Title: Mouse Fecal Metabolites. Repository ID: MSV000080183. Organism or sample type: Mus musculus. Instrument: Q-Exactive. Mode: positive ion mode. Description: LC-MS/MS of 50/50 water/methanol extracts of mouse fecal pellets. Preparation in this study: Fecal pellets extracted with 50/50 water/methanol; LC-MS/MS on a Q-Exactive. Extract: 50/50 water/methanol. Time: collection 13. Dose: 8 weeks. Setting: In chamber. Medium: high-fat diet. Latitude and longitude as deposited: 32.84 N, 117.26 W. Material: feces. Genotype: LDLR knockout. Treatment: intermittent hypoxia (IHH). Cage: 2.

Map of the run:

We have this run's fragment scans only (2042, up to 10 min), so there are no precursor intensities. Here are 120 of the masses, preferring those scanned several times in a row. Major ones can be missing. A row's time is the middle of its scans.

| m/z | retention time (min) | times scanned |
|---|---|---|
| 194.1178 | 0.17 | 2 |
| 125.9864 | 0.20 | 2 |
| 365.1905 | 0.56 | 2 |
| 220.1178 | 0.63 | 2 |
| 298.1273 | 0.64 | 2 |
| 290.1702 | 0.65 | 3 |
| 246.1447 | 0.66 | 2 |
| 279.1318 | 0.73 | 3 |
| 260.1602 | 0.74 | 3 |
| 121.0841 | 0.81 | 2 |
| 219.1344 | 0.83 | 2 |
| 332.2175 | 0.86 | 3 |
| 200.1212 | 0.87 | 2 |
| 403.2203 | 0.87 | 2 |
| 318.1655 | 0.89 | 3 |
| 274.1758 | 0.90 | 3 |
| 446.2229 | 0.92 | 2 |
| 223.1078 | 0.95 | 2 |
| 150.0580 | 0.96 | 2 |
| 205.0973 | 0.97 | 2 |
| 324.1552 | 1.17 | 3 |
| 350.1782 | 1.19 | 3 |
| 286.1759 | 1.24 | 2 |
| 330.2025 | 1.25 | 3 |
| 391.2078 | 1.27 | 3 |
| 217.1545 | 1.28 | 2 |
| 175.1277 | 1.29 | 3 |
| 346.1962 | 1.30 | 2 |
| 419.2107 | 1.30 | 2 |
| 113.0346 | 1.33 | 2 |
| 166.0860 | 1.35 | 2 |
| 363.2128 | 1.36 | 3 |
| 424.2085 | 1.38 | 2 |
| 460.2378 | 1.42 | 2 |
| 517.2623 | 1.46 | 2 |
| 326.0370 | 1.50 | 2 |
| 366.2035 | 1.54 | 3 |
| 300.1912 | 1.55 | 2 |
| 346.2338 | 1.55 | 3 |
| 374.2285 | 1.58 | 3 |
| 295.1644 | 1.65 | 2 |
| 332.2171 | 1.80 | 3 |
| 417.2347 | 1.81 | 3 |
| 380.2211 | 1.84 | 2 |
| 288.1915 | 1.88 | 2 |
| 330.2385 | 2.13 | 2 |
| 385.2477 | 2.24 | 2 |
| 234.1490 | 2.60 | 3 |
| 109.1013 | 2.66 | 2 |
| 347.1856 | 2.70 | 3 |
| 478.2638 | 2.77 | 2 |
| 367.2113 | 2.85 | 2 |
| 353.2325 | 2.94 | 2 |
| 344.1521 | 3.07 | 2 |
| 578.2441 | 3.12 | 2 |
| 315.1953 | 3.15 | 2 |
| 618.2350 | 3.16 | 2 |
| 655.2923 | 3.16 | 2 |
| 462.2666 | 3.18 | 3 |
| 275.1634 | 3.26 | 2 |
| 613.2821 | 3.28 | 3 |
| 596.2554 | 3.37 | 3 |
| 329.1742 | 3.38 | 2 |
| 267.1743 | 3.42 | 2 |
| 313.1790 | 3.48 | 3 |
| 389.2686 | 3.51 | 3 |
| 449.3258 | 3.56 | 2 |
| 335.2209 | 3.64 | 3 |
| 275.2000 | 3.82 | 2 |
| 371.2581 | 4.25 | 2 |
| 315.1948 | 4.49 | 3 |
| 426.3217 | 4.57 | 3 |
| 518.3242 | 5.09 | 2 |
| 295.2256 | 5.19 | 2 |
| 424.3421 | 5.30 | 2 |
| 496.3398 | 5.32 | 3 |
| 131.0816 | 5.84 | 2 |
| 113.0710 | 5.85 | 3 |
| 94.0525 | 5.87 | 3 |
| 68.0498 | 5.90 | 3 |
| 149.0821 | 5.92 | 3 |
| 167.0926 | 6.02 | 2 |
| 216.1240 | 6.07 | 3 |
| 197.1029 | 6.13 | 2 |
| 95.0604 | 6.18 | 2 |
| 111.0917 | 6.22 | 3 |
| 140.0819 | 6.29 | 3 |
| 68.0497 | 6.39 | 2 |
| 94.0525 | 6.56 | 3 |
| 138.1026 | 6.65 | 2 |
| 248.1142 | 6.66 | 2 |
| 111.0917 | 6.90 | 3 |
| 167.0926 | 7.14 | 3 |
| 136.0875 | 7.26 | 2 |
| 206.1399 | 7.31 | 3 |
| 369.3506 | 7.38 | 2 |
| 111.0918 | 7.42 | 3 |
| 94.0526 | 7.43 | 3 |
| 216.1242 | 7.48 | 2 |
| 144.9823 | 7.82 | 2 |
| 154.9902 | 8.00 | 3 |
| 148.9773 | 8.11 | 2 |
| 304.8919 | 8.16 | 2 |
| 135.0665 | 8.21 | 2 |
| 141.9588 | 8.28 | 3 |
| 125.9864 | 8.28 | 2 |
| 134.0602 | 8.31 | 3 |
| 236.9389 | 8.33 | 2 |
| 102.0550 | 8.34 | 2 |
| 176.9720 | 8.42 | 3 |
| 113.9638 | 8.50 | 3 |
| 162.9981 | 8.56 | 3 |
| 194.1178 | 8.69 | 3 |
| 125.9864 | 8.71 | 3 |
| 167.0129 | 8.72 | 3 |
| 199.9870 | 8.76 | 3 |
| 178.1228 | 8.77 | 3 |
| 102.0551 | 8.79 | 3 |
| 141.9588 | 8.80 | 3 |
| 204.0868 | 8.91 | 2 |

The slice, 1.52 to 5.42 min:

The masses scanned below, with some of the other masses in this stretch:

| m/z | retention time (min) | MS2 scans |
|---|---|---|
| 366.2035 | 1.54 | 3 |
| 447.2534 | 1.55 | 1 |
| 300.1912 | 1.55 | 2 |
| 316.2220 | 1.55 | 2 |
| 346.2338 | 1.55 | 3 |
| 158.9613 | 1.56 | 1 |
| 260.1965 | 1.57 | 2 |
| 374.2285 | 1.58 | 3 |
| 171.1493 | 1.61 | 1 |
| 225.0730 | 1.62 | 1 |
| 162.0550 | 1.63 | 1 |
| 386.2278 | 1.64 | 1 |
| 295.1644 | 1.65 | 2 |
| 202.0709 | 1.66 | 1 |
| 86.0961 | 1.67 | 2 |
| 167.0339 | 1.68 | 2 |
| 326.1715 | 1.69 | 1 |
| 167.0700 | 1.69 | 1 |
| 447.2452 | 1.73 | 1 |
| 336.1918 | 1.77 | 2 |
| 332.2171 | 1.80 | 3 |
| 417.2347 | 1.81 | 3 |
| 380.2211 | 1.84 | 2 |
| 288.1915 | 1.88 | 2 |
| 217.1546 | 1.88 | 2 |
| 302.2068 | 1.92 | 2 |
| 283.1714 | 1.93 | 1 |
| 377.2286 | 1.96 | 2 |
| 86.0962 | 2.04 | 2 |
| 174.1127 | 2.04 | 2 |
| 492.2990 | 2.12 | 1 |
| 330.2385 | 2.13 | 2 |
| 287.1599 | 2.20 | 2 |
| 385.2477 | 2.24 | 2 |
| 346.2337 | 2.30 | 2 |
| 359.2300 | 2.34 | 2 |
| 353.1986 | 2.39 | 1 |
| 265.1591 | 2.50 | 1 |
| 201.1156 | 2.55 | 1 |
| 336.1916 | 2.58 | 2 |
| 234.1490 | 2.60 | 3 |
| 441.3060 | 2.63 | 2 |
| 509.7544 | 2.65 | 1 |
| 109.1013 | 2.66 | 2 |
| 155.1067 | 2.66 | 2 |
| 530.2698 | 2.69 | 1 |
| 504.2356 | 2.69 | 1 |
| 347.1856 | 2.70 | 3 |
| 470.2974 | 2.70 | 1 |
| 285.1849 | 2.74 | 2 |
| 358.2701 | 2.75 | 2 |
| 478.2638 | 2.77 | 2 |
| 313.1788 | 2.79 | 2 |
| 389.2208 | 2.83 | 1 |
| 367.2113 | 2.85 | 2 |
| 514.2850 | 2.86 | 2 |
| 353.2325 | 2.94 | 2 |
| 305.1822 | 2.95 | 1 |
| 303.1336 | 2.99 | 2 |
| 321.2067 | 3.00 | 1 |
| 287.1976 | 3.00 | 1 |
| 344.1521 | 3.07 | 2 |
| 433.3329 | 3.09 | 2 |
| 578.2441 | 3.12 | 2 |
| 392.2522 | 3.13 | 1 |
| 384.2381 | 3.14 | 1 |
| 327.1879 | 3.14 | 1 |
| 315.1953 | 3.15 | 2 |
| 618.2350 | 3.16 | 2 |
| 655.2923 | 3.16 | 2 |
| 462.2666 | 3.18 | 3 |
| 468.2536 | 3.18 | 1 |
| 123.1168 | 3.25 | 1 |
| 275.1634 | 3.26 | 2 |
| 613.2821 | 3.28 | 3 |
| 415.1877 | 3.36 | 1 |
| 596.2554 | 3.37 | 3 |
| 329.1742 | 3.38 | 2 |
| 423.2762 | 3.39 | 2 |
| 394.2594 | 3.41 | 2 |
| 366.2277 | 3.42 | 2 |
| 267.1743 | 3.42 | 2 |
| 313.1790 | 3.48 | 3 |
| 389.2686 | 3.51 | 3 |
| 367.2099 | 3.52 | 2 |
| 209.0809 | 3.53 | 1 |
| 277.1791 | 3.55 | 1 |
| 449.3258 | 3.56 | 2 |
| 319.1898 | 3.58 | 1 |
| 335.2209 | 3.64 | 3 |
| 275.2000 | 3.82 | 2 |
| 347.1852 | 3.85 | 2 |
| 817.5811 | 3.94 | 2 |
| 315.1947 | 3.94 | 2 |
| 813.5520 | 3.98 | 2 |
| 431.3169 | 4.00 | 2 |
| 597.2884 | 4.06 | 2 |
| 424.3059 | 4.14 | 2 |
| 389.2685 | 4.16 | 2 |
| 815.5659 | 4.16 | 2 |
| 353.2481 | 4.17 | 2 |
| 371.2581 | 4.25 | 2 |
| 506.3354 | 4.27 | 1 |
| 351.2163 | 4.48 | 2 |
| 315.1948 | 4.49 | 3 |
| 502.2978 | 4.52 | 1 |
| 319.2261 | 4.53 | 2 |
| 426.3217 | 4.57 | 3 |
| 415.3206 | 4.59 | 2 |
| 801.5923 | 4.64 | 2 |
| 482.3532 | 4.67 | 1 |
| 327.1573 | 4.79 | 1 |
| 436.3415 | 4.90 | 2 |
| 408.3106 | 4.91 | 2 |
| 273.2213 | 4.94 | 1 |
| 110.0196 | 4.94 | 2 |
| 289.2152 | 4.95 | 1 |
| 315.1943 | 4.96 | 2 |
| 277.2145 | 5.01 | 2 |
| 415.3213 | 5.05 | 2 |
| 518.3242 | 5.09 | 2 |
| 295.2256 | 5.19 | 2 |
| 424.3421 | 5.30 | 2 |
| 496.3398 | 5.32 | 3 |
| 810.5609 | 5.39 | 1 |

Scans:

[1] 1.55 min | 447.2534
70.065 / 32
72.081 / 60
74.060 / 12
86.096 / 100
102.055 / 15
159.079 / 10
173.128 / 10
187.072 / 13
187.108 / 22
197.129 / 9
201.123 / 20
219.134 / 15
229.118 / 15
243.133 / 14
By mass alone: 102.055 C4H8NO2+, 86.096 C5H12N+, 74.060 C3H8NO+, 72.081 C4H10N+, 70.065 C4H8N+.

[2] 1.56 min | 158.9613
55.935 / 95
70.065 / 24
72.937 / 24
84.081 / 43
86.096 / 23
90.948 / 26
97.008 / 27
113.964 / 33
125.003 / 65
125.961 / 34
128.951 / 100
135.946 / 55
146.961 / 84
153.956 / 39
Likely salt cluster ion.

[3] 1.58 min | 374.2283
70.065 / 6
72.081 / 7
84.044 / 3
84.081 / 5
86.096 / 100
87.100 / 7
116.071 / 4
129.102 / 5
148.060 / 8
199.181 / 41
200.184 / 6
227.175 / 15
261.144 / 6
Tentatively Ile-Ile-Glu, CCC(C)C(N)C(=O)NC(C(=O)NC(CCC(=O)O)C(=O)O)C(C)CC or a related isomer (C17H31N3O6, [M+H]+).
Peaks: 70.065 = C4H8N+; 72.081 = C4H10N+; 84.081 = C5H10N+; 86.096 = C5H12N+; 129.102 = C6H13N2O+; 148.060 = C5H10NO4+; 199.181 = C11H23N2O+; 227.175 = C12H23N2O2+; 261.144 = C11H21N2O5+
Chance of each structure for C17H31N3O6 [M+H]+: Ile-Ile-Glu, CCC(C)C(N)C(=O)NC(C(=O)NC(CCC(=O)O)C(=O)O)C(C)CC 0.16; Leu-Leu-Glu, CC(C)CC(N)C(=O)NC(CC(C)C)C(=O)NC(CCC(=O)O)C(=O)O 0.10; Ile-Leu-Glu, CCC(C)C(N)C(=O)NC(CC(C)C)C(=O)NC(CCC(=O)O)C(=O)O 0.07; Leu-Ile-Glu, CCC(C)C(NC(=O)C(N)CC(C)C)C(=O)NC(CCC(=O)O)C(=O)O 0.05; something else 0.62

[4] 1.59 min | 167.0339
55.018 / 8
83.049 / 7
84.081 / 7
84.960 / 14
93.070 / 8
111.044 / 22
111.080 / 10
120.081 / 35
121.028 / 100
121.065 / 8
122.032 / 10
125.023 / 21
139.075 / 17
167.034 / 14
Losses from the precursor: C2H2O to 125.023, CH2O2 to 121.028. By mass alone: 55.018 C3H3O+.

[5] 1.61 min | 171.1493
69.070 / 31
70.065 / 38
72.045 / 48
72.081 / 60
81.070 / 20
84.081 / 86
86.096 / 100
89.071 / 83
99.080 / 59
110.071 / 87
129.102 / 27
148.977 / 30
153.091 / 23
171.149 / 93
Likely formula C9H18N2O ([M+H]+, ion C9H19N2O+).
Peaks: 69.070 = C5H9+; 70.065 = C4H8N+; 72.045 = C3H6NO+ loss of C6H13N; 72.081 = C4H10N+ loss of C5H9NO; 81.070 = C6H9+ loss of C3H10N2O; 84.081 = C5H10N+ loss of C4H9NO; 86.096 = C5H12N+ loss of C4H7NO; 89.071 = C3H9N2O+ loss of C6H10; 99.080 = C6H11O+ loss of C3H8N2; 129.102 = C6H13N2O+ loss of C3H6; 171.149 = C9H19N2O+ precursor

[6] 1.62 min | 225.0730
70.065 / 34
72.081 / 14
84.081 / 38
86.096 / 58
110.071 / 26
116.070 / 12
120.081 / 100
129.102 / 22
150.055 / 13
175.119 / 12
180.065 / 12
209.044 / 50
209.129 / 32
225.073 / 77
By mass alone: 120.081 C8H10N+, 116.070 C5H10NO2+, 72.081 C4H10N+.

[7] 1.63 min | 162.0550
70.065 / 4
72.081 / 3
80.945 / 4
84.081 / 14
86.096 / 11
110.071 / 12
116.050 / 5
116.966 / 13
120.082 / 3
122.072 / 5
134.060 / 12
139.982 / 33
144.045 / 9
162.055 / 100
The ion is C9H8NO2+. A better scan would help confirm this.

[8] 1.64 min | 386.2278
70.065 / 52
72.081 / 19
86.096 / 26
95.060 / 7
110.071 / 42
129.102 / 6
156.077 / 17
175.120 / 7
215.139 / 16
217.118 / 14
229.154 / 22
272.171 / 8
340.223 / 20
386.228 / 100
Likely formula C18H31N3O6 ([M+H]+, ion C18H32N3O6+).
Peaks: 70.065 = C4H8N+; 72.081 = C4H10N+; 86.096 = C5H12N+; 95.060 = C5H7N2+; 110.071 = C5H8N3+; 129.102 = C6H13N2O+; 156.077 = C6H10N3O2+; 215.139 = C10H19N2O3+; 217.118 = C9H17N2O4+; 229.154 = C11H21N2O3+; 340.223 = C17H30N3O4+ loss of CH2O2; 386.228 = C18H32N3O6+ precursor

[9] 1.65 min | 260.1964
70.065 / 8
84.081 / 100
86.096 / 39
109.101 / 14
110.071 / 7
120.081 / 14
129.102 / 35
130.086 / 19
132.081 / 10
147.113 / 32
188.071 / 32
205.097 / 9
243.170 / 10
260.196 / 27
Tentatively Lysyl-Isoleucine, CCC(C)C(NC(=O)C(N)CCCCN)C(=O)O or a related isomer (C12H25N3O3, [M+H]+). Class: Carboxylic acids and derivatives.
Peaks: 70.065 = C4H8N+; 84.081 = C5H10N+; 86.096 = C5H12N+; 109.101 = C8H13+; 110.071 = C5H8N3+; 120.081 = C8H10N+; 129.102 = C6H13N2O+; 130.086 = C6H12NO2+; 132.081 = C9H10N+; 147.113 = C6H15N2O2+; 243.170 = C12H23N2O3+ loss of NH3; 260.196 = C12H26N3O3+ precursor
Chance of each structure for C12H25N3O3 [M+H]+: Lysyl-Isoleucine, CCC(C)C(NC(=O)C(N)CCCCN)C(=O)O 0.07; H-Lys-Leu-OH, CC(C)CC(NC(=O)C(N)CCCCN)C(=O)O 0.03; something else 0.90

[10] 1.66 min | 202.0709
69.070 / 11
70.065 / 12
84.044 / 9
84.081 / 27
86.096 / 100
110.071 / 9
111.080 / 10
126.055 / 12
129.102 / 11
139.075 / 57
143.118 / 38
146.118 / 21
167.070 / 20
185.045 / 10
Ion formula probably C8H12NO5+.
Peaks: 69.070 = C5H9+; 70.065 = C4H8N+; 84.044 = C4H6NO+; 84.081 = C5H10N+; 86.096 = C5H12N+; 111.080 = C7H11O+ loss of CHNO4; 126.055 = C6H8NO2+ loss of C2H4O3; 185.045 = C8H9O5+ loss of NH3

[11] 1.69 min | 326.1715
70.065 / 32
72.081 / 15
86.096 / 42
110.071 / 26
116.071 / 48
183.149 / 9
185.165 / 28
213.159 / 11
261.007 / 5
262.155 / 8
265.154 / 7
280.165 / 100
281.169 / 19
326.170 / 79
Likely formula C15H23N3O5 ([M+H]+, ion C15H24N3O5+).
Peaks: 70.065 = C4H8N+; 72.081 = C4H10N+; 86.096 = C5H12N+; 110.071 = C5H8N3+; 116.071 = C5H10NO2+; 183.149 = C10H19N2O+; 185.165 = C10H21N2O+; 213.159 = C11H21N2O2+; 262.155 = C14H20N3O2+ loss of CH2O2 + H2O; 265.154 = C14H21N2O3+ loss of CH3NO2; 280.165 = C14H22N3O3+ loss of CH2O2; 326.170 = C15H24N3O5+ precursor

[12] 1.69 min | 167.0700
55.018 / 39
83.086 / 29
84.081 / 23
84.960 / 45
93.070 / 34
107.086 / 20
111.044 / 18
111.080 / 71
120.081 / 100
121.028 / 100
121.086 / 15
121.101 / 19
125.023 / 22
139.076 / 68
Losses from the precursor: CO to 139.076, C3H6 to 125.023, C2H6O to 121.028, C2H2O3 to 93.070. By mass alone: 107.086 C8H11+, 93.070 C7H9+, 55.018 C3H3O+.

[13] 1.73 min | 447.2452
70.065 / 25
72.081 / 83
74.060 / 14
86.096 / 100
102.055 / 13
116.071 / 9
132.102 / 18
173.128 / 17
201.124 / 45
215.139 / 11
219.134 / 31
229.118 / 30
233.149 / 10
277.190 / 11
Ion formula probably C19H35N4O8+.
Peaks: 70.065 = C4H8N+; 72.081 = C4H10N+; 74.060 = C3H8NO+; 86.096 = C5H12N+; 102.055 = C4H8NO2+; 116.071 = C5H10NO2+; 132.102 = C6H14NO2+; 173.128 = C8H17N2O2+; 201.124 = C9H17N2O3+; 215.139 = C10H19N2O3+; 219.134 = C9H19N2O4+; 229.118 = C10H17N2O4+; 233.149 = C10H21N2O4+; 277.190 = C16H25N2O2+

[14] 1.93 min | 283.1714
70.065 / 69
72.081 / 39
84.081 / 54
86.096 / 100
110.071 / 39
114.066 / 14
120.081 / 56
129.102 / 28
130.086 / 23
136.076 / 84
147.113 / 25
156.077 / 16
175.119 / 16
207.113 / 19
By mass alone: 72.081 C4H10N+, 70.065 C4H8N+.

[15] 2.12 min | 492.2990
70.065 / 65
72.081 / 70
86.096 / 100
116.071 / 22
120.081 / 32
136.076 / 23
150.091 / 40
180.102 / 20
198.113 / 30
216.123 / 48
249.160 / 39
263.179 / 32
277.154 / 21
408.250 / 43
By mass alone: 120.081 C8H10N+, 116.071 C5H10NO2+, 86.096 C5H12N+, 72.081 C4H10N+, 70.065 C4H8N+.

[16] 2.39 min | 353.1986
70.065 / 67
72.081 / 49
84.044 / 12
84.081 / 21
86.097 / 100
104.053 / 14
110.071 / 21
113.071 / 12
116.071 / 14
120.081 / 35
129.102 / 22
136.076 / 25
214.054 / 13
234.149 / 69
By mass alone: 120.081 C8H10N+, 116.071 C5H10NO2+, 113.071 C5H9N2O+, 86.097 C5H12N+, 84.081 C5H10N+, 84.044 C4H6NO+, 72.081 C4H10N+, 70.065 C4H8N+.

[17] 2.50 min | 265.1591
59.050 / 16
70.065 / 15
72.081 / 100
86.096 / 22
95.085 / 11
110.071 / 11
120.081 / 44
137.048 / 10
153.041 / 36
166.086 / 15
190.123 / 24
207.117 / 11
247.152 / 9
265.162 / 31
By mass alone: 95.085 C7H11+, 86.096 C5H12N+, 72.081 C4H10N+, 70.065 C4H8N+, 59.050 C3H7O+.

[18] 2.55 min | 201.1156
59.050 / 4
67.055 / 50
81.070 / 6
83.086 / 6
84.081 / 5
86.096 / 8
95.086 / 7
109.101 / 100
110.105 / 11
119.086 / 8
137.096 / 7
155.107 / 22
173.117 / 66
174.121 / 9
By mass alone: 109.101 C8H13+, 95.086 C7H11+, 86.096 C5H12N+, 83.086 C6H11+, 81.070 C6H9+, 67.055 C5H7+.

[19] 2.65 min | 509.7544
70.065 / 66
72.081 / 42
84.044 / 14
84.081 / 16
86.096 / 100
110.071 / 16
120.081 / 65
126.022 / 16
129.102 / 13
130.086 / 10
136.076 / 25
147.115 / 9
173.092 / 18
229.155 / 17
By mass alone: 120.081 C8H10N+, 86.096 C5H12N+, 84.081 C5H10N+, 84.044 C4H6NO+, 72.081 C4H10N+, 70.065 C4H8N+.

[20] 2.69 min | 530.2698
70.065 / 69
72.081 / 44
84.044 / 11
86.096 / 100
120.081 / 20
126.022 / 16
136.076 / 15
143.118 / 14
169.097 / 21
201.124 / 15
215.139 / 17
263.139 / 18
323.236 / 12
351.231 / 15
By mass alone: 120.081 C8H10N+, 86.096 C5H12N+, 84.044 C4H6NO+, 72.081 C4H10N+, 70.065 C4H8N+.

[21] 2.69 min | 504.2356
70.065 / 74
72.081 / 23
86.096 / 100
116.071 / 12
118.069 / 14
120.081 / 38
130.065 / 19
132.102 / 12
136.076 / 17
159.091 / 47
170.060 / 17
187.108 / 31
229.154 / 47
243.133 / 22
By mass alone: 159.091 C10H11N2+, 130.065 C9H8N+, 120.081 C8H10N+, 116.071 C5H10NO2+, 86.096 C5H12N+, 72.081 C4H10N+, 70.065 C4H8N+.

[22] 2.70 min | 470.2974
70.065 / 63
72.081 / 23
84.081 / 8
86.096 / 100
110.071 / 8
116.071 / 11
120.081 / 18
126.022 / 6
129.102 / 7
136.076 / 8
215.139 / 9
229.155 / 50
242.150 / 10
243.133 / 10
Tentatively CCC(C)C(NC(=O)C1CCCN1C(=O)C(CCC(N)=O)NC(=O)C(N)CC(C)C)C(=O)O or a related isomer (C22H39N5O6, [M+H]+).
Peaks: 70.065 = C4H8N+; 72.081 = C4H10N+; 84.081 = C5H10N+; 86.096 = C5H12N+; 110.071 = C5H8N3+; 116.071 = C5H10NO2+; 120.081 = C8H10N+; 129.102 = C6H13N2O+; 136.076 = C8H10NO+; 215.139 = C10H19N2O3+; 229.155 = C11H21N2O3+; 242.150 = C11H20N3O3+; 243.133 = C11H19N2O4+

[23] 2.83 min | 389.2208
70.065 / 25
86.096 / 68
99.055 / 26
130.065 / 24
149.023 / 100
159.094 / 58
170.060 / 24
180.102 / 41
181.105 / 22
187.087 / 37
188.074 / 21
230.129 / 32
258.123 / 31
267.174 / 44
Ion formula probably C20H29N4O4+. A better scan would help confirm this.
Peaks: 70.065 = C4H8N+; 86.096 = C5H12N+; 99.055 = C4H7N2O+; 130.065 = C9H8N+; 149.023 = C8H5O3+; 170.060 = C11H8NO+; 180.102 = C10H14NO2+; 187.087 = C11H11N2O+; 230.129 = C13H16N3O+; 258.123 = C14H16N3O2+

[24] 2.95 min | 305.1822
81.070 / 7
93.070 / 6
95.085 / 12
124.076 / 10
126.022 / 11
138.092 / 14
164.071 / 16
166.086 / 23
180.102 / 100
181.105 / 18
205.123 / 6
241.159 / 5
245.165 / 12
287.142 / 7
By mass alone: 95.085 C7H11+, 93.070 C7H9+, 81.070 C6H9+. Ranked ion formulas (unconfirmed): C12H25N4O5+ 0.17.

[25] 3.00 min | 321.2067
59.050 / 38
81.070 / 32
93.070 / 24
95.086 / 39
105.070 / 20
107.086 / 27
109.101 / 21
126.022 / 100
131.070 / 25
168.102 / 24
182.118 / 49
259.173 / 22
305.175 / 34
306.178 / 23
By mass alone: 109.101 C8H13+, 107.086 C8H11+, 105.070 C8H9+, 95.086 C7H11+, 93.070 C7H9+, 81.070 C6H9+, 59.050 C3H7O+.

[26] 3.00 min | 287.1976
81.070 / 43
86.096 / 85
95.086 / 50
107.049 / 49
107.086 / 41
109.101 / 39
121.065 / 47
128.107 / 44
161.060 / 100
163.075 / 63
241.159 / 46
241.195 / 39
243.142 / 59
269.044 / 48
By mass alone: 109.101 C8H13+, 107.086 C8H11+, 95.086 C7H11+, 86.096 C5H12N+, 81.070 C6H9+.

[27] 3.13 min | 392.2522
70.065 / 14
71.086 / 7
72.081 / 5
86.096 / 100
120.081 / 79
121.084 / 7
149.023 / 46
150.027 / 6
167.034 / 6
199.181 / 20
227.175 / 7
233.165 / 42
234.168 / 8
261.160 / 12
Likely formula C21H33N3O4 ([M+H]+, ion C21H34N3O4+).
Peaks: 70.065 = C4H8N+; 71.086 = C5H11+; 72.081 = C4H10N+; 86.096 = C5H12N+; 120.081 = C8H10N+; 149.023 = C8H5O3+; 167.034 = C8H7O4+; 199.181 = C11H23N2O+; 227.175 = C12H23N2O2+; 233.165 = C14H21N2O+; 261.160 = C15H21N2O2+
Chance of each structure for C21H33N3O4 [M+H]+: Ile-Phe-Ile, CCC(C)C(N)C(=O)NC(Cc1ccccc1)C(=O)NC(C(=O)O)C(C)CC 0.09; Leu-Phe-Ile, CCC(C)C(NC(=O)C(Cc1ccccc1)NC(=O)C(N)CC(C)C)C(=O)O 0.07; Leu-Phe-Leu, CC(C)CC(N)C(=O)NC(Cc1ccccc1)C(=O)NC(CC(C)C)C(=O)O 0.05; Ile-Phe-Leu, CCC(C)C(N)C(=O)NC(Cc1ccccc1)C(=O)NC(CC(C)C)C(=O)O 0.03; something else 0.76

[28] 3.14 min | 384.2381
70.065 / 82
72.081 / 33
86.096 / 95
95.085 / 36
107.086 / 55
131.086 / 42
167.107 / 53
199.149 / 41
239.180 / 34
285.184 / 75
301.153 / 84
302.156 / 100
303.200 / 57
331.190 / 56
The ion is C20H34NO6+. A better scan would help confirm this.
Peaks: 95.085 = C7H11+; 107.086 = C8H11+; 131.086 = C10H11+; 167.107 = C10H15O2+; 199.149 = C15H19+; 239.180 = C18H23+; 285.184 = C19H25O2+; 301.153 = C14H23NO6+•; 331.190 = C20H27O4+ loss of 2 H2O + NH3

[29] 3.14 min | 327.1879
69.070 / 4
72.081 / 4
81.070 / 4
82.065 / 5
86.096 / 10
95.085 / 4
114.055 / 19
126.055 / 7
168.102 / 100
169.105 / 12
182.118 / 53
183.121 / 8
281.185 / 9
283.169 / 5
Likely formula C16H26N2O5 ([M+H]+, ion C16H27N2O5+).
Peaks: 69.070 = C5H9+; 82.065 = C5H8N+; 86.096 = C5H12N+; 114.055 = C5H8NO2+; 126.055 = C6H8NO2+; 168.102 = C9H14NO2+; 182.118 = C10H16NO2+; 281.185 = C15H25N2O3+ loss of CH2O2

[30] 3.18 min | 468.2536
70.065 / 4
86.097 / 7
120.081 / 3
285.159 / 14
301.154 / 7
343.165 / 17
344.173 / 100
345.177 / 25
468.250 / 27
The ion is C31H34NO3+. Possibly formed in the source. Much of the strong signal is not assigned to this ion.

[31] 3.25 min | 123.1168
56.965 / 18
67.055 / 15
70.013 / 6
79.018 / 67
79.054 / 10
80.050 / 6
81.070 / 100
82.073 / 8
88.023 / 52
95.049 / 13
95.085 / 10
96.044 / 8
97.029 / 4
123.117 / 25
The ion is C9H15+.

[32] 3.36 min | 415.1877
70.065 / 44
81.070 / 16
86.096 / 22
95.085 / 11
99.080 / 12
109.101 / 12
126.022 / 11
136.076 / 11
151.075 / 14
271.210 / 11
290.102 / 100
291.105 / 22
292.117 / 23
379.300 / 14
By mass alone: 109.101 C8H13+, 95.085 C7H11+, 86.096 C5H12N+, 81.070 C6H9+, 70.065 C4H8N+.

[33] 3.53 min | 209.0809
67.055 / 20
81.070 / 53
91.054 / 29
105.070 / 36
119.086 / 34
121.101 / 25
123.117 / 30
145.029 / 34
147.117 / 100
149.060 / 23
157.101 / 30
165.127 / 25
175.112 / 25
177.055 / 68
The ion is C11H13O4+.
Peaks: 67.055 = C5H7+; 81.070 = C6H9+; 91.054 = C7H7+; 105.070 = C8H9+; 119.086 = C9H11+ loss of C2H2O4; 121.101 = C9H13+ loss of C2O4; 145.029 = C9H5O2+; 149.060 = C9H9O2+ loss of C2H4O2; 177.055 = C10H9O3+ loss of CH4O
Chance of each structure: Genipin, COC(=O)C1=COC(O)C2C(CO)=CCC12 as [M+H-H2O]+ 0.15; dimethyl cyclohepta-2,4,6-triene-1,2-dicarboxylate, COC(=O)C1=CC=CC=CC1C(=O)OC as [M+H]+ 0.05; COC(=O)C1=COC(O)C2C(OC)=CCC12 as [M+H-H2O]+ 0.05; something else 0.75

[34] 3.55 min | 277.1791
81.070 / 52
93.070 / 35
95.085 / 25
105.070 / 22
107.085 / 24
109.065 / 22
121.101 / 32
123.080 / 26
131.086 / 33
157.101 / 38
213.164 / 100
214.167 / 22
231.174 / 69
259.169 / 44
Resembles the [M+H-H2O]+ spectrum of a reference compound (C=C1CCC2C(C)(C(=O)O)CCCC2(C)C1CCC(=CCO)CO, m/z 319.2268); the precursor differs by -C3H6. Ion formula C17H25O3+. The formula is firmer than the structure.
Peaks: 81.070 = C6H9+; 93.070 = C7H9+; 95.085 = C7H11+; 105.070 = C8H9+; 107.085 = C8H11+; 109.065 = C7H9O+; 121.101 = C9H13+; 123.080 = C8H11O+; 131.086 = C10H11+; 157.101 = C12H13+; 213.164 = C16H21+ loss of CH2O2 + H2O; 231.174 = C16H23O+ loss of CH2O2; 259.169 = C17H23O2+ loss of H2O

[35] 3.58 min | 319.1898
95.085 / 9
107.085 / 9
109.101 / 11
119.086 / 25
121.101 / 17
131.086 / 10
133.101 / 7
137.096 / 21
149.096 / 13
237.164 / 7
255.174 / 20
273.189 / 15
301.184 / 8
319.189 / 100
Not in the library, but it fragments like 7-ethenyl-1,4a,7-trimethyl-6-oxo-2,3,4,8,8a,9,10,10a-octahydrophenanthrene-1-carboxylic acid (C=CC1(C)CC2CCC3C(C)(C(=O)O)CCCC3(C)C2=CC1=O) offset by +1.9793 = +O -CH2. That gives C19H26O4 ([M+H]+). The formula is firmer than the structure.
Peaks: 95.085 = C7H11+; 107.085 = C8H11+; 109.101 = C8H13+; 119.086 = C9H11+; 121.101 = C9H13+; 131.086 = C10H11+; 133.101 = C10H13+; 137.096 = C9H13O+; 149.096 = C10H13O+; 255.174 = C18H23O+ loss of CH2O2 + H2O; 319.189 = C19H27O4+ precursor

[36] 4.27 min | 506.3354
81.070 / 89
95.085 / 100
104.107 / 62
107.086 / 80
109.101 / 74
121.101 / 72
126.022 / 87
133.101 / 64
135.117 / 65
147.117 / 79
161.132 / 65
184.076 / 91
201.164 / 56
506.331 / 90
By mass alone: 161.132 C12H17+, 147.117 C11H15+, 135.117 C10H15+, 133.101 C10H13+, 121.101 C9H13+, 109.101 C8H13+, 107.086 C8H11+, 104.107 C5H14NO+, 95.085 C7H11+, 81.070 C6H9+.

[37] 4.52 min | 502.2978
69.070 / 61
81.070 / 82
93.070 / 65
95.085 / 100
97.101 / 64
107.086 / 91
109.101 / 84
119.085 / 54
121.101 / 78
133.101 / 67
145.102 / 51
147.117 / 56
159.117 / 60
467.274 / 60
By mass alone: 159.117 C12H15+, 147.117 C11H15+, 145.102 C11H13+, 133.101 C10H13+, 121.101 C9H13+, 119.085 C9H11+, 109.101 C8H13+, 107.086 C8H11+, 97.101 C7H13+, 95.085 C7H11+, 93.070 C7H9+, 81.070 C6H9+, 69.070 C5H9+. Ranked ion formulas (unconfirmed): C29H44NO4S+ 0.22. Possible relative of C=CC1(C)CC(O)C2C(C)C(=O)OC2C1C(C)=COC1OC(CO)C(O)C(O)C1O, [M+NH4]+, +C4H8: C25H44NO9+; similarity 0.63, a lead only.

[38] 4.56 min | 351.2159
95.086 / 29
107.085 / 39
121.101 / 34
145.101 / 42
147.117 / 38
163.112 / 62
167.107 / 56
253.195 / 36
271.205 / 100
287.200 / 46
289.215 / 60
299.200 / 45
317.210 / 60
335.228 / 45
The ion is C20H31O5+. Another ion of the same compound would help confirm this.
Peaks: 95.086 = C7H11+; 107.085 = C8H11+; 121.101 = C9H13+; 145.101 = C11H13+; 147.117 = C11H15+; 163.112 = C11H15O+; 167.107 = C10H15O2+; 253.195 = C19H25+; 271.205 = C19H27O+ loss of CH4O4; 287.200 = C19H27O2+ loss of CH2O2 + H2O; 289.215 = C19H29O2+ loss of CH2O3

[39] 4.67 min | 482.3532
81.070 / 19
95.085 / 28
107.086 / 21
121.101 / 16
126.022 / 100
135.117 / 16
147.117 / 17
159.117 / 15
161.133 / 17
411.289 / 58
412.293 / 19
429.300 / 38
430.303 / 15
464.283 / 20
By mass alone: 161.133 C12H17+, 159.117 C12H15+, 147.117 C11H15+, 135.117 C10H15+, 121.101 C9H13+, 107.086 C8H11+, 95.085 C7H11+, 81.070 C6H9+.

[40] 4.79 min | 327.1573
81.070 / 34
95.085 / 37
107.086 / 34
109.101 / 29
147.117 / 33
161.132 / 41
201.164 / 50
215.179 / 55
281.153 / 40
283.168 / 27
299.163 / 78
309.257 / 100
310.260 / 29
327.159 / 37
The ion is C20H23O4+. A better scan would help confirm this.
Peaks: 81.070 = C6H9+; 95.085 = C7H11+; 107.086 = C8H11+; 109.101 = C8H13+; 147.117 = C11H15+; 161.132 = C12H17+; 281.153 = C19H21O2+ loss of CH2O2; 283.168 = C19H23O2+ loss of CO2; 299.163 = C19H23O3+ loss of CO; 327.159 = C20H23O4+ precursor
Chance of each structure for C20H22O4 [M+H]+: triptonolide, CC(C)c1ccc2c(c1O)C(=O)CC1C3=C(CCC21C)C(=O)OC3 0.19; CC(C)C1=CC2=CC3OC(=O)C4(C)CCC=C(C2=C(O)C1=O)C34C 0.09; CC(C)c1cc2c(cc1O)C1(C)CCCC3(C)C(=O)OC(=C31)C2=O 0.07; Triptoquinonide, CC(C)C1=CC(=O)C2=C(CCC3C4=C(CCC23C)C(=O)OC4)C1=O 0.04; something else 0.61

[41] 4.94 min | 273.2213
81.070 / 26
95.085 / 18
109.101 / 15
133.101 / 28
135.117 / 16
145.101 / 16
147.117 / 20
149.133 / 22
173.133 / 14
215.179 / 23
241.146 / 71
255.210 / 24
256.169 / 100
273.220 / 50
The ion is C19H29O+. Class: Steroids and steroid derivatives.
Peaks: 81.070 = C6H9+; 95.085 = C7H11+; 109.101 = C8H13+; 133.101 = C10H13+; 135.117 = C10H15+; 145.101 = C11H13+; 147.117 = C11H15+; 149.133 = C11H17+; 173.133 = C13H17+; 215.179 = C16H23+ loss of C3H6O; 255.210 = C19H27+ loss of H2O; 273.220 = C19H29O+ precursor

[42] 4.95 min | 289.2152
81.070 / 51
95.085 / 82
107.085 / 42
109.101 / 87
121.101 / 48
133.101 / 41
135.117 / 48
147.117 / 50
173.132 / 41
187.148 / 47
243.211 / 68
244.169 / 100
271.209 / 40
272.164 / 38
Losses from the precursor: CH2O2 to 243.211. By mass alone: 173.132 C13H17+, 147.117 C11H15+, 135.117 C10H15+, 133.101 C10H13+, 121.101 C9H13+, 109.101 C8H13+, 107.085 C8H11+, 95.085 C7H11+, 81.070 C6H9+.

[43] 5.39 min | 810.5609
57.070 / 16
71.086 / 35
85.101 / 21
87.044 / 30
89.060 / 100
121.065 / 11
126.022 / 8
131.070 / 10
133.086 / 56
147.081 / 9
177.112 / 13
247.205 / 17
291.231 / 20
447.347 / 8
Ion formula probably C41H80NO14+. A better scan would help confirm this.
Peaks: 57.070 = C4H9+; 71.086 = C5H11+; 85.101 = C6H13+; 87.044 = C4H7O2+; 89.060 = C4H9O2+; 121.065 = C8H9O+; 131.070 = C6H11O3+; 133.086 = C6H13O3+; 147.081 = C10H11O+; 177.112 = C8H17O4+; 247.205 = C17H27O+; 291.231 = C19H31O2+
Chance of each structure for C41H76O14 [M+NH4]+: CCCCCCCCCc1ccc(OCCOCCOCCOCCOCCOCCOCCOCCOCCOCCOCCOCCOCCO)cc1 0.28; something else 0.72

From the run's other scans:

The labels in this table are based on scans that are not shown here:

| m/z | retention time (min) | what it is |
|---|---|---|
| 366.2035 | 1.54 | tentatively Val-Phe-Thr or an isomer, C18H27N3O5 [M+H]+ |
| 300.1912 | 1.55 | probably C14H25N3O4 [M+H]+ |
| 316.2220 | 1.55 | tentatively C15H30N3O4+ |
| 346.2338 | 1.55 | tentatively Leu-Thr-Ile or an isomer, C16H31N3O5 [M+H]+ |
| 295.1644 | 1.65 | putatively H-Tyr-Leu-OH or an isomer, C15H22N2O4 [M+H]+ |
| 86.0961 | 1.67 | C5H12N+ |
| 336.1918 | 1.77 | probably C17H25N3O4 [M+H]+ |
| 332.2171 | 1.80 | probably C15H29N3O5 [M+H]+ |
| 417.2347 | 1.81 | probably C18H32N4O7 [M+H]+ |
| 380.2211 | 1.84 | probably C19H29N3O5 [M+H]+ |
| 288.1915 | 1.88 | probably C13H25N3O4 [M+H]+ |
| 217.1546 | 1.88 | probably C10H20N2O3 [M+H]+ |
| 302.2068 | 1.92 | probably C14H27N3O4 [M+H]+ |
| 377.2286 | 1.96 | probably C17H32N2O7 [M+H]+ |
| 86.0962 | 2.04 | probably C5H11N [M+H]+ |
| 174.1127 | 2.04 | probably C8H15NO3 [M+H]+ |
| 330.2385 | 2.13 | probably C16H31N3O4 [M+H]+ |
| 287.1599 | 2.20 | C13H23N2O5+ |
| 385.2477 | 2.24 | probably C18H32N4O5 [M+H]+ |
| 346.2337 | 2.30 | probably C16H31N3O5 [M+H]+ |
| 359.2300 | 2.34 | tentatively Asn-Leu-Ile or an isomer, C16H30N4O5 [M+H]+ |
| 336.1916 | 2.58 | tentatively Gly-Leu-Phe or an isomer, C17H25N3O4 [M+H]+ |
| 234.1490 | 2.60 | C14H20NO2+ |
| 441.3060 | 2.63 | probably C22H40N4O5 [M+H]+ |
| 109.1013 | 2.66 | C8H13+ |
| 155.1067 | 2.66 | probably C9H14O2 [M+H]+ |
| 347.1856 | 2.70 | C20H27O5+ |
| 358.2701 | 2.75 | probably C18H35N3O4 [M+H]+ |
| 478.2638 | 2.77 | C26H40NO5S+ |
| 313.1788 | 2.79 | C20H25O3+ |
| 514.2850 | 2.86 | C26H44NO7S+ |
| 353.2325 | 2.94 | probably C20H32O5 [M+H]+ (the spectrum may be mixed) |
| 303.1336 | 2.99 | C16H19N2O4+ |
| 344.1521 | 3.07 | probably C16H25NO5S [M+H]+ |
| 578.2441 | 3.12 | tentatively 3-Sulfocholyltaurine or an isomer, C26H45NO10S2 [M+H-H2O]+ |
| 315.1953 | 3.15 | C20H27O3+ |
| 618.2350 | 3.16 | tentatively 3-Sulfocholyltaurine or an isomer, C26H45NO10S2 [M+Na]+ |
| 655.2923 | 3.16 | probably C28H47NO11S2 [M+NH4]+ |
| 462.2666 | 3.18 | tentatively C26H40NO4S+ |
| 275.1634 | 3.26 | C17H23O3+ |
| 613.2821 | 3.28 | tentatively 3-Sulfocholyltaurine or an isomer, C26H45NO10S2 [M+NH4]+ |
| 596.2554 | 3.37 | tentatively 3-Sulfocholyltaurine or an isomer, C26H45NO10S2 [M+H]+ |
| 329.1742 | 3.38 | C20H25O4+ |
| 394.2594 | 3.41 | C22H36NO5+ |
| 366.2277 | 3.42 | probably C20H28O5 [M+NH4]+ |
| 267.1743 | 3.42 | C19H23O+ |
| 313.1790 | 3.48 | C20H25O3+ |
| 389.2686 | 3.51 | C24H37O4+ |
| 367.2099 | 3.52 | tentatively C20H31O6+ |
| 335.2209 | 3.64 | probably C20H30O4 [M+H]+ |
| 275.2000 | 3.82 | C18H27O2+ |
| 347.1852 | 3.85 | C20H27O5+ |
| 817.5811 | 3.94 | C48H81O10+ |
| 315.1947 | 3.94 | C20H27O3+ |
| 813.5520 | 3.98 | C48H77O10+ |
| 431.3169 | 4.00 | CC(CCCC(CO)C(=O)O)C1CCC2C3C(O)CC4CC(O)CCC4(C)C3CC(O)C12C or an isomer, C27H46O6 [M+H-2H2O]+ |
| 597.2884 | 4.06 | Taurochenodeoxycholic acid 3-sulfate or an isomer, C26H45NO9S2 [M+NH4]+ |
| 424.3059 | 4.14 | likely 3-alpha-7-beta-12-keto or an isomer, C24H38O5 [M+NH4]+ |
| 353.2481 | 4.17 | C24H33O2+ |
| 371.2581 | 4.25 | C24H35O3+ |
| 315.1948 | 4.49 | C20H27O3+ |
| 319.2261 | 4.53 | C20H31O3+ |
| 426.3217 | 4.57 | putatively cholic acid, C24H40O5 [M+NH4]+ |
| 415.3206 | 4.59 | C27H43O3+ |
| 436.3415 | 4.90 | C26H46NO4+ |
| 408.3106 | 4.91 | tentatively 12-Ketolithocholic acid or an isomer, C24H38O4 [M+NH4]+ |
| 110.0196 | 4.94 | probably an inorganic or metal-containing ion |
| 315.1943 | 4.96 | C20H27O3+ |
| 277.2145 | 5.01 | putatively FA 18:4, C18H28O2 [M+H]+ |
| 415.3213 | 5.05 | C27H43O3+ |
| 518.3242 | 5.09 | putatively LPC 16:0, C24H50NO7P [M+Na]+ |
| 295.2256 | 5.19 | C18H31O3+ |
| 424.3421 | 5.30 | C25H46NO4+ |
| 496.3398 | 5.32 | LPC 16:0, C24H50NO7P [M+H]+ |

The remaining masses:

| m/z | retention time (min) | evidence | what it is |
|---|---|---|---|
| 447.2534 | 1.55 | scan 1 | unknown |
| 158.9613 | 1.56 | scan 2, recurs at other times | probably a salt cluster ion (perhaps background, or a peak's tail) |
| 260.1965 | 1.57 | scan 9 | tentatively Lysyl-Isoleucine or an isomer, C12H25N3O3 [M+H]+ |
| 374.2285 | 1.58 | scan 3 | tentatively Ile-Ile-Glu or an isomer, C17H31N3O6 [M+H]+ |
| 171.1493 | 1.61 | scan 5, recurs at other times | probably C9H18N2O [M+H]+ (perhaps background, or a peak's tail) |
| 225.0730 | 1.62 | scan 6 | unknown |
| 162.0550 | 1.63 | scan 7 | probably C9H8NO2+ |
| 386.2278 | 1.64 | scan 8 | probably C18H31N3O6 [M+H]+ |
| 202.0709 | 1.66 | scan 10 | tentatively C8H12NO5+ |
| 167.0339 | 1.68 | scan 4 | unknown |
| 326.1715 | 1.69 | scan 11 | probably C15H23N3O5 [M+H]+ |
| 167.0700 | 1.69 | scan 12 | unknown |
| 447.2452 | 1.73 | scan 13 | tentatively C19H35N4O8+ |
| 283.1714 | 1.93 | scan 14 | unknown |
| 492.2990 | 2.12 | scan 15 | unknown |
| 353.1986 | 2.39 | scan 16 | unknown |
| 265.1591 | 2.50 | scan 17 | unknown |
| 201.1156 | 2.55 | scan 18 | unknown |
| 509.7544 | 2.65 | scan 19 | unknown |
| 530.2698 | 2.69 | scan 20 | unknown |
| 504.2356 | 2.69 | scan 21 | unknown |
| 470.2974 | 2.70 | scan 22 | tentatively CCC(C)C(NC(=O)C1CCCN1C(=O)C(CCC(N)=O)NC(=O)C(N)CC(C)C)C(=O)O or an isomer, C22H39N5O6 [M+H]+ |
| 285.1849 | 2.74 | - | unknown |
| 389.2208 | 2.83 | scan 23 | tentatively C20H29N4O4+ |
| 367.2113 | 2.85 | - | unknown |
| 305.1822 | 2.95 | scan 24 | unknown |
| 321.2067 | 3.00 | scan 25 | unknown |
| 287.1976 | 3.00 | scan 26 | unknown |
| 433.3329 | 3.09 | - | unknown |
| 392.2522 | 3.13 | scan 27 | probably C21H33N3O4 [M+H]+ |
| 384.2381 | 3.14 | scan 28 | probably C20H34NO6+ |
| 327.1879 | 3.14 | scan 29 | probably C16H26N2O5 [M+H]+ |
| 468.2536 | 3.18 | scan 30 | probably C31H34NO3+ (the spectrum may be mixed) |
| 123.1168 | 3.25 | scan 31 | probably C9H15+ |
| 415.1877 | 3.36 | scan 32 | unknown |
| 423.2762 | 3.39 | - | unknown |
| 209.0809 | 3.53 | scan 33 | C11H13O4+ |
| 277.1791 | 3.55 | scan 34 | C17H25O3+ |
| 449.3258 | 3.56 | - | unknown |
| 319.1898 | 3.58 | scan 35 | probably C19H26O4 [M+H]+ |
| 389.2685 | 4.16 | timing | probably [M+H-H2O]+ of the molecule that gives 424.3059 (likely 3-alpha-7-beta-12-keto or an isomer) |
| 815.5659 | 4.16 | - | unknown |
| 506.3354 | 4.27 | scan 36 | unknown |
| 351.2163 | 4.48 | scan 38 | probably C20H31O5+ |
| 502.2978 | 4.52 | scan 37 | unknown |
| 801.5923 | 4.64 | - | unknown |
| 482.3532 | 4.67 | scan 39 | unknown |
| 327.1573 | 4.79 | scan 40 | probably C20H23O4+ |
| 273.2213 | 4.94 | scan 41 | C19H29O+ |
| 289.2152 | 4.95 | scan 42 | unknown |
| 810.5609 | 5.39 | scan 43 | tentatively C41H80NO14+ |

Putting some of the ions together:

- At 4.14 min, 2 masses probably come from one molecule, likely 3-alpha-7-beta-12-keto or an isomer (C24H38O5): 424.3059 [M+NH4]+ and 389.2685 [M+H-H2O]+.